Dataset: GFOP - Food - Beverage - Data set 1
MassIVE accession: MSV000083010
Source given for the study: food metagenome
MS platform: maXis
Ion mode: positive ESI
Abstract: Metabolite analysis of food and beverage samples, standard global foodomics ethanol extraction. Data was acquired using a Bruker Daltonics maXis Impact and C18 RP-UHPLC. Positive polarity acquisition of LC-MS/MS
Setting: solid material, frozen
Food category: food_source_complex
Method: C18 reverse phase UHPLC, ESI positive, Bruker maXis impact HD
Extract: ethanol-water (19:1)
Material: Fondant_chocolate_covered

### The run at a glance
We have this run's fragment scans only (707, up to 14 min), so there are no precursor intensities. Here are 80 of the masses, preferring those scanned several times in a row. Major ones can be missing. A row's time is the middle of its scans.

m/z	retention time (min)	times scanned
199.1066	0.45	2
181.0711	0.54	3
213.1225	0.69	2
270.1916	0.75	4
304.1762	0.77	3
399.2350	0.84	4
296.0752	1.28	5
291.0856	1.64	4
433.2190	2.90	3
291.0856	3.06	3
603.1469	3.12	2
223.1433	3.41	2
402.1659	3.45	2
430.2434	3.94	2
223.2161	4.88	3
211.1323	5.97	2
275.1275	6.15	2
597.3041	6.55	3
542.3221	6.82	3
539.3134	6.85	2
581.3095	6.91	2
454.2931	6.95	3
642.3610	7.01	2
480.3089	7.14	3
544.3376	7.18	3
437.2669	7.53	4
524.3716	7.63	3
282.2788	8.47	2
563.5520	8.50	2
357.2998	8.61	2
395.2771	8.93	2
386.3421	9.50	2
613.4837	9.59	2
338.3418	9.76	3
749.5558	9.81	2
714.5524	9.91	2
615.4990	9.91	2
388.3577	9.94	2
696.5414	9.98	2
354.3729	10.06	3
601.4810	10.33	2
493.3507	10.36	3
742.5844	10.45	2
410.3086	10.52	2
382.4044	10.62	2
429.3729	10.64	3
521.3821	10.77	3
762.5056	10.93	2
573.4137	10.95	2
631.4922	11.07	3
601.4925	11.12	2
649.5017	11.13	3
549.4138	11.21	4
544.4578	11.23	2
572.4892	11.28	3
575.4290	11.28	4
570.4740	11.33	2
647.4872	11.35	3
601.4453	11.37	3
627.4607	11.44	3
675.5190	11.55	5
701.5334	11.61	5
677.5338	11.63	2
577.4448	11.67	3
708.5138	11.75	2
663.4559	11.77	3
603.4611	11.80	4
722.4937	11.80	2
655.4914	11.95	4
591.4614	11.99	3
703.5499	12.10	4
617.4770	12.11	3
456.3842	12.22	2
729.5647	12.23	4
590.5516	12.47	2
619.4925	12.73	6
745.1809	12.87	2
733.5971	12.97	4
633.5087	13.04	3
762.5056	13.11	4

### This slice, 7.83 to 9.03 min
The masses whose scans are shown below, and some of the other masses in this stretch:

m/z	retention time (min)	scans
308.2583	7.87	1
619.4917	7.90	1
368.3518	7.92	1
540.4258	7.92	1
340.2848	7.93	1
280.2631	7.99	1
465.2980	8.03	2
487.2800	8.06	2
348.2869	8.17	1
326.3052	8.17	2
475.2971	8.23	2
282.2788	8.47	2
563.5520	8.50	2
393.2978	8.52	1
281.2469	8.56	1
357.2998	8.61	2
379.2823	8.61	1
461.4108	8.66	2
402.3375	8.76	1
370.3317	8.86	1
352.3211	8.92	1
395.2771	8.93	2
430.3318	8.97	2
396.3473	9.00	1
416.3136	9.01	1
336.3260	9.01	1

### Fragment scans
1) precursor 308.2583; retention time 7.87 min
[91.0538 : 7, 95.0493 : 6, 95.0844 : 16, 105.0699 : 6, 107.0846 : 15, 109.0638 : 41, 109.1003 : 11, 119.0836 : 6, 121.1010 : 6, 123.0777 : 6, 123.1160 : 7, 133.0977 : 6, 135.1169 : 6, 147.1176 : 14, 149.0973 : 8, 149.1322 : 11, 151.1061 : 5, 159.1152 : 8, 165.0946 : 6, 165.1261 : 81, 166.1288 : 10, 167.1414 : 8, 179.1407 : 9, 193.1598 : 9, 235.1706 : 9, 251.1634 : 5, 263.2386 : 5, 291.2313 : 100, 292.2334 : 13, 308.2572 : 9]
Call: The ion is C19H34NO2+. Estimated probability 0.97.
Peak assignments: 91.0538 C7H7+; 95.0493 C6H7O+; 95.0844 C7H11+; 105.0699 C8H9+; 107.0846 C8H11+; 109.0638 C7H9O+; 109.1003 C8H13+; 119.0836 C9H11+; 121.1010 C9H13+; 123.1160 C9H15+; 149.1322 C11H17+; 159.1152 C12H15+; 165.1261 C11H17O+; 167.1414 C11H19O+; 179.1407 C12H19O+; 291.2313 C19H31O2+; 308.2572 precursor

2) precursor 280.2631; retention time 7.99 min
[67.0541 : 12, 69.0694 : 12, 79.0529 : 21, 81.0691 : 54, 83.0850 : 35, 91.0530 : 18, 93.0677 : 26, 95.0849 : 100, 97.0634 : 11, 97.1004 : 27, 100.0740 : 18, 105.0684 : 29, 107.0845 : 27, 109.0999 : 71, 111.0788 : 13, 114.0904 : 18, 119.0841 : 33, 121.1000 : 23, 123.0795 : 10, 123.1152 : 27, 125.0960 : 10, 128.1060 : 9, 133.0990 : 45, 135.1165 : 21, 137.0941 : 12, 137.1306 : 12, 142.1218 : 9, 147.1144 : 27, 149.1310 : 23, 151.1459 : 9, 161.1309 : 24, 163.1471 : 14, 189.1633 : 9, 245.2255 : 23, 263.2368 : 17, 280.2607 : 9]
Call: A weak lead: FA 18:2 amide, C18H33NO, [M+H]+. Estimated probability 0.65.
Peak assignments: 67.0541 C5H7+; 69.0694 C5H9+; 79.0529 C6H7+; 81.0691 C6H9+; 83.0850 C6H11+; 91.0530 C7H7+; 95.0849 C7H11+; 97.0634 C6H9O+; 97.1004 C7H13+; 100.0740 C5H10NO+; 105.0684 C8H9+; 107.0845 C8H11+; 109.0999 C8H13+; 111.0788 C7H11O+; 114.0904 C6H12NO+; 119.0841 C9H11+; 121.1000 C9H13+; 123.0795 C8H11O+; 123.1152 C9H15+; 125.0960 C8H13O+; 128.1060 C7H14NO+; 133.0990 C10H13+; 135.1165 C10H15+; 137.0941 C9H13O+; 137.1306 C10H17+; 142.1218 C8H16NO+; 149.1310 C11H17+; 151.1459 C11H19+; 163.1471 C12H19+; 245.2255 C18H29+; 280.2607 precursor

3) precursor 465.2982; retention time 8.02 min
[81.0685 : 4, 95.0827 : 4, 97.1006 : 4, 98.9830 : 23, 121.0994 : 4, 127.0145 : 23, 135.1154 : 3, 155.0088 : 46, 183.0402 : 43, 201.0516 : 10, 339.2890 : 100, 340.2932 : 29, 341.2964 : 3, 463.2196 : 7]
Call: Likely formula C23H45O7P ([M+H]+, ion C23H46O7P+). Estimated probability 0.97. Likely class: Glycerophospholipids.
Candidates for C23H45O7P [M+H]+, with the chance of each: CCCCCCCCC=CCCCCCCCC(=O)OCC(O)COP(=O)(O)OCC: 0.48; CCCCCCCCC=CCCCCCCCC(=O)OCC(O)COP(=O)(OC)OC: 0.19; other: 0.33
Peak assignments: 97.1006 C7H13+; 98.9830 H4O4P+; 121.0994 C9H13+; 127.0145 C2H8O4P+; 155.0088 C3H8O5P+; 183.0402 C5H12O5P+

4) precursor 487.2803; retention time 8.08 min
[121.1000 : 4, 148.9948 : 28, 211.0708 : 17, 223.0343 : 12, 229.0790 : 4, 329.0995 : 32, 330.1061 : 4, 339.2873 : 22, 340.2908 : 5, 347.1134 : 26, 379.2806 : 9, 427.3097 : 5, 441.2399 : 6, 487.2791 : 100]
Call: Elutes with scan 3, and the two masses fit one molecule, C23H45O7P, as [M+H]+ there and [M+Na]+ here. The ion is then C23H45NaO7P+.

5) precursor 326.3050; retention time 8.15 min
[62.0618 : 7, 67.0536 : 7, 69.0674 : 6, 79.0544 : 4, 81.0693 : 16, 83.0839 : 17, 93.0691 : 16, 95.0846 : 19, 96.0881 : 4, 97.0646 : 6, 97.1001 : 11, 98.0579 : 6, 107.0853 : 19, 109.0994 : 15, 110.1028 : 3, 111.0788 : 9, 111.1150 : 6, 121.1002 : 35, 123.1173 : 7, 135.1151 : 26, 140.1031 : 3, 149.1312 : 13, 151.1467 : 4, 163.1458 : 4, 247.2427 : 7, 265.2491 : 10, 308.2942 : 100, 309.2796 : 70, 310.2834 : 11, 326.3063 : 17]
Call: A weak lead: NAE 18:1, C20H39NO2, [M+H]+. Estimated probability 0.52.
Peak assignments: 67.0536 C5H7+; 81.0693 C6H9+; 83.0839 C6H11+; 93.0691 C7H9+; 95.0846 C7H11+; 97.0646 C6H9O+; 97.1001 C7H13+; 107.0853 C8H11+; 109.0994 C8H13+; 111.0788 C7H11O+; 111.1150 C8H15+; 121.1002 C9H13+; 135.1151 C10H15+; 149.1312 C11H17+; 151.1467 C11H19+; 163.1458 C12H19+; 265.2491 C18H33O+; 308.2942 C20H38NO+; 326.3063 precursor

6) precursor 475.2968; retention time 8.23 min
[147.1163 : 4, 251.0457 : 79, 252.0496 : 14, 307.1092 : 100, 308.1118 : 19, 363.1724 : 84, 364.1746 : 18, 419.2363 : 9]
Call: Tentative composition C28H44O4P+. This scan alone may not settle the call.

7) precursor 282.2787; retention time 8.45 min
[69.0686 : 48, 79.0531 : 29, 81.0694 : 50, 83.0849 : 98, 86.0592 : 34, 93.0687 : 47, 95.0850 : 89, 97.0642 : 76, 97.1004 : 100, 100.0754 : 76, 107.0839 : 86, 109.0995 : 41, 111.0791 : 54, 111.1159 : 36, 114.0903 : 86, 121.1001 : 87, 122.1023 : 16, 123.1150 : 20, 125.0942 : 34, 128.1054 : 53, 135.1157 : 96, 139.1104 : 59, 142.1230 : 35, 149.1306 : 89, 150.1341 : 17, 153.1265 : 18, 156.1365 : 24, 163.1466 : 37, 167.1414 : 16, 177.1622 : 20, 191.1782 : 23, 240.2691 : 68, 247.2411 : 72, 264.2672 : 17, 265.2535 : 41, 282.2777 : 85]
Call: The ion is C18H36NO+. Estimated probability 1.00.
Peak assignments: 69.0686 C5H9+; 79.0531 C6H7+; 81.0694 C6H9+; 83.0849 C6H11+; 86.0592 C4H8NO+; 93.0687 C7H9+; 95.0850 C7H11+; 97.0642 C6H9O+; 97.1004 C7H13+; 100.0754 C5H10NO+; 107.0839 C8H11+; 109.0995 C8H13+; 111.0791 C7H11O+; 111.1159 C8H15+; 114.0903 C6H12NO+; 121.1001 C9H13+; 123.1150 C9H15+; 125.0942 C8H13O+; 128.1054 C7H14NO+; 135.1157 C10H15+; 139.1104 C9H15O+; 149.1306 C11H17+; 153.1265 C10H17O+; 156.1365 C9H18NO+; 167.1414 C11H19O+; 247.2411 C18H31+; 264.2672 C18H34N+; 282.2777 precursor

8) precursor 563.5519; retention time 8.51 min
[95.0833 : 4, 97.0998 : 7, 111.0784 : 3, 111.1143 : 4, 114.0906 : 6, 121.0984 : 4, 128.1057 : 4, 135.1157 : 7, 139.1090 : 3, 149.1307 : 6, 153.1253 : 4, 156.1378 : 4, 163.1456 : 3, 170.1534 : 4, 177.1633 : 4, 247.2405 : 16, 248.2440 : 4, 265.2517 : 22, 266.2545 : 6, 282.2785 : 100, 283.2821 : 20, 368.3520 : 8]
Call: The ion is C36H71N2O2+. Estimated probability 1.00.
Peak assignments: 97.0998 C7H13+; 114.0906 C6H12NO+; 128.1057 C7H14NO+; 135.1157 C10H15+; 149.1307 C11H17+; 156.1378 C9H18NO+; 247.2405 C18H31+; 265.2517 C18H33O+; 282.2785 C18H36NO+

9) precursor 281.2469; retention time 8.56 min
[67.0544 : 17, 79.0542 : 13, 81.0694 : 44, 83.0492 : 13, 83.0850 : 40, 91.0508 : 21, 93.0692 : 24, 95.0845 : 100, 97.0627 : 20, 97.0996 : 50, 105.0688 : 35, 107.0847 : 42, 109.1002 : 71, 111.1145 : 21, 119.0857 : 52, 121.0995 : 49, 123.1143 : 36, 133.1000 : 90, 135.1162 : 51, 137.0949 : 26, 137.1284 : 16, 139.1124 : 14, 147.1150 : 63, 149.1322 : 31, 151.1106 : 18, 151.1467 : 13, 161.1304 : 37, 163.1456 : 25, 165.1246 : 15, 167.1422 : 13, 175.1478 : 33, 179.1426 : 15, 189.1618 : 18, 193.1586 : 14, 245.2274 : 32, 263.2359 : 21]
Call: The ion is C18H33O2+. Estimated probability 1.00.
Peak assignments: 67.0544 C5H7+; 79.0542 C6H7+; 81.0694 C6H9+; 83.0492 C5H7O+; 83.0850 C6H11+; 93.0692 C7H9+; 95.0845 C7H11+; 97.0996 C7H13+; 105.0688 C8H9+; 107.0847 C8H11+; 109.1002 C8H13+; 121.0995 C9H13+; 133.1000 C10H13+; 135.1162 C10H15+; 137.0949 C9H13O+; 147.1150 C11H15+; 149.1322 C11H17+; 151.1106 C10H15O+; 151.1467 C11H19+; 167.1422 C11H19O+; 179.1426 C12H19O+; 263.2359 C18H31O+

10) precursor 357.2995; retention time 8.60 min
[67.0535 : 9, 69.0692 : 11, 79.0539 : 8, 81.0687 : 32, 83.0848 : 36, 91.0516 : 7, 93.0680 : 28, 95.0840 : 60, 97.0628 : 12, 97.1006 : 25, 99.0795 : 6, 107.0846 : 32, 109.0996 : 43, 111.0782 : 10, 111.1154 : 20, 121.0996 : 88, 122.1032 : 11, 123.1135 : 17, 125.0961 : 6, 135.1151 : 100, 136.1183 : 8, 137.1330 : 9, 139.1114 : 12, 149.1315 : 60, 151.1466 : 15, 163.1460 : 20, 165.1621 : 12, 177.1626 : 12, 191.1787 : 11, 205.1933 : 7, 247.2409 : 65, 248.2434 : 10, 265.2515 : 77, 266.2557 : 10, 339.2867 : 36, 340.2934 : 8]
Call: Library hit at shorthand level: MG 18:1 | C21H40O4 | [M+H]+.
Peak assignments: 81.0687 C6H9+; 83.0848 C6H11+; 95.0840 C7H11+; 97.1006 C7H13+; 107.0846 C8H11+; 109.0996 C8H13+; 111.1154 C8H15+; 121.0996 C9H13+; 125.0961 C8H13O+; 135.1151 C10H15+; 139.1114 C9H15O+; 149.1315 C11H17+; 151.1466 C11H19+; 163.1460 C12H19+; 165.1621 C12H21+; 177.1626 C13H21+; 191.1787 C14H23+; 247.2409 C18H31+; 265.2515 C18H33O+; 339.2867 C21H39O3+

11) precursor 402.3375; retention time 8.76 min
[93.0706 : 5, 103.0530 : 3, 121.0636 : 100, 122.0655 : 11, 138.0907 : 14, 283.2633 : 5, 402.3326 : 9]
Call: Likely formula C26H43NO2 ([M+H]+, ion C26H44NO2+). Estimated probability 0.92.
Peak assignments: 121.0636 C8H9O+; 138.0907 C8H12NO+; 402.3326 precursor

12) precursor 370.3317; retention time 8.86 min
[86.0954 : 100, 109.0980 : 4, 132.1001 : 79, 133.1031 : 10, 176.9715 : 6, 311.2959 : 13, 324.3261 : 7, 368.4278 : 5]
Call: Likely formula C22H43NO3 ([M+H]+, ion C22H44NO3+). Estimated probability 0.97.
Peak assignments: 86.0954 C5H12N+; 132.1001 C6H14NO2+

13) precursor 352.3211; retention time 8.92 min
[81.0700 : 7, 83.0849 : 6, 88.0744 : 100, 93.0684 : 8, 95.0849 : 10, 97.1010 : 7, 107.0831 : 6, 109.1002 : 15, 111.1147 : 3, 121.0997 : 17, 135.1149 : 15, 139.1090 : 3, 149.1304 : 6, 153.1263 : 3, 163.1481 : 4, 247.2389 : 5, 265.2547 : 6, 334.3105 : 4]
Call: Likely formula C22H41NO2 ([M+H]+, ion C22H42NO2+). Estimated probability 0.89.
Candidates for C22H41NO2 [M+H]+, with the chance of each: 1-morpholin-4-yloctadec-9-en-1-one, CCCCCCCCC=CCCCCCCCC(=O)N1CCOCC1: 0.45; other: 0.55
Peak assignments: 81.0700 C6H9+; 83.0849 C6H11+; 88.0744 C4H10NO+; 93.0684 C7H9+; 95.0849 C7H11+; 97.1010 C7H13+; 109.1002 C8H13+; 121.0997 C9H13+; 135.1149 C10H15+; 149.1304 C11H17+; 247.2389 C18H31+

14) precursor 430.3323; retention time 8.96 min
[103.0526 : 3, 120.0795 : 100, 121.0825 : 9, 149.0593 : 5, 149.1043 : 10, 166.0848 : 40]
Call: Likely formula C27H43NO3 ([M+H]+, ion C27H44NO3+). Estimated probability 1.00. Likely class: Carboxylic acids and derivatives.
Peak assignments: 120.0795 C8H10N+; 149.0593 C9H9O2+; 166.0848 C9H12NO2+

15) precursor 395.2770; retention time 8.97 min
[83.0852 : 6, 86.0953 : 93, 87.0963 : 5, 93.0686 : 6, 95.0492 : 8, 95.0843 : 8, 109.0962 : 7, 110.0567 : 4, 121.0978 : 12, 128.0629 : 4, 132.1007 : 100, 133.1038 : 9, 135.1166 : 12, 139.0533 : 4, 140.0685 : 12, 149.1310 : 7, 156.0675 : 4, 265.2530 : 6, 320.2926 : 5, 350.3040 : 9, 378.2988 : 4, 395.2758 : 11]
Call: Fragments with one fitting formula: 149.1310 C11H17+, 135.1166 C10H15+, 95.0843 C7H11+, 95.0492 C6H7O+, 93.0686 C7H9+, 86.0953 C5H12N+, 83.0852 C6H11+.

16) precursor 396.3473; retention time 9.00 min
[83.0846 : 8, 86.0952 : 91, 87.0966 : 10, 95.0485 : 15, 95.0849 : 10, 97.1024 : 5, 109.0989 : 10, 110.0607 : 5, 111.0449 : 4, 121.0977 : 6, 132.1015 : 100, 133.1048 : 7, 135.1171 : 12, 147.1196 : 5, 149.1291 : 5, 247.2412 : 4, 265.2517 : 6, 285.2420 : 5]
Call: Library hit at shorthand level: FA 18:1 amide of leucine | C24H45NO3 | [M+H]+.
Peak assignments: 83.0846 C6H11+; 86.0952 C5H12N+; 95.0849 C7H11+; 132.1015 C6H14NO2+; 247.2412 C18H31+; 265.2517 C18H33O+

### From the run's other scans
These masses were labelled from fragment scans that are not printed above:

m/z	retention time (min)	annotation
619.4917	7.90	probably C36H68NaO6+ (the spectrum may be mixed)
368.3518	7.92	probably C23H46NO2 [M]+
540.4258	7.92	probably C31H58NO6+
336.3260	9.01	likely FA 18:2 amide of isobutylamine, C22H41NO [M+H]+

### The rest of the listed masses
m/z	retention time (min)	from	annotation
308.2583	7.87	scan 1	C19H34NO2+
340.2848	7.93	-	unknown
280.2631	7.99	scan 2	tentatively FA 18:2 amide, C18H33NO [M+H]+
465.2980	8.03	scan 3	probably C23H45O7P [M+H]+
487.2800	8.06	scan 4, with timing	probably [M+Na]+ of the molecule that gives 465.2980 (C23H45O7P)
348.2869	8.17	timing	probably [M+Na]+ of the molecule that gives 326.3052 (tentatively NAE 18:1)
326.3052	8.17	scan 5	tentatively NAE 18:1, C20H39NO2 [M+H]+
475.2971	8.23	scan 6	tentatively C28H44O4P+
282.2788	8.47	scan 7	C18H36NO+
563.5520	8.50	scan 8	C36H71N2O2+
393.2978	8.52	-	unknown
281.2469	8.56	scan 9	C18H33O2+
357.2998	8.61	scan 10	putatively MG 18:1, C21H40O4 [M+H]+
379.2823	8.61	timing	probably [M+Na]+ of the molecule that gives 357.2998 (putatively MG 18:1)
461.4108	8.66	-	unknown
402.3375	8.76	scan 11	probably C26H43NO2 [M+H]+
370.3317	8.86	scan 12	probably C22H43NO3 [M+H]+
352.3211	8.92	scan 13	probably C22H41NO2 [M+H]+
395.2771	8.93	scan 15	unknown
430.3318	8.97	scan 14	probably C27H43NO3 [M+H]+
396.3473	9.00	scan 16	putatively FA 18:1 amide of leucine, C24H45NO3 [M+H]+
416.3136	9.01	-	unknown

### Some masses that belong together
- At 8.03 min, 2 masses probably come from one molecule, C23H45O7P: 465.2980 [M+H]+ and 487.2800 [M+Na]+.
- At 8.17 min, 2 masses probably come from one molecule, tentatively NAE 18:1 (C20H39NO2): 326.3052 [M+H]+ and 348.2869 [M+Na]+.
- At 8.61 min, 2 masses probably come from one molecule, putatively MG 18:1 (C21H40O4): 357.2998 [M+H]+ and 379.2823 [M+Na]+.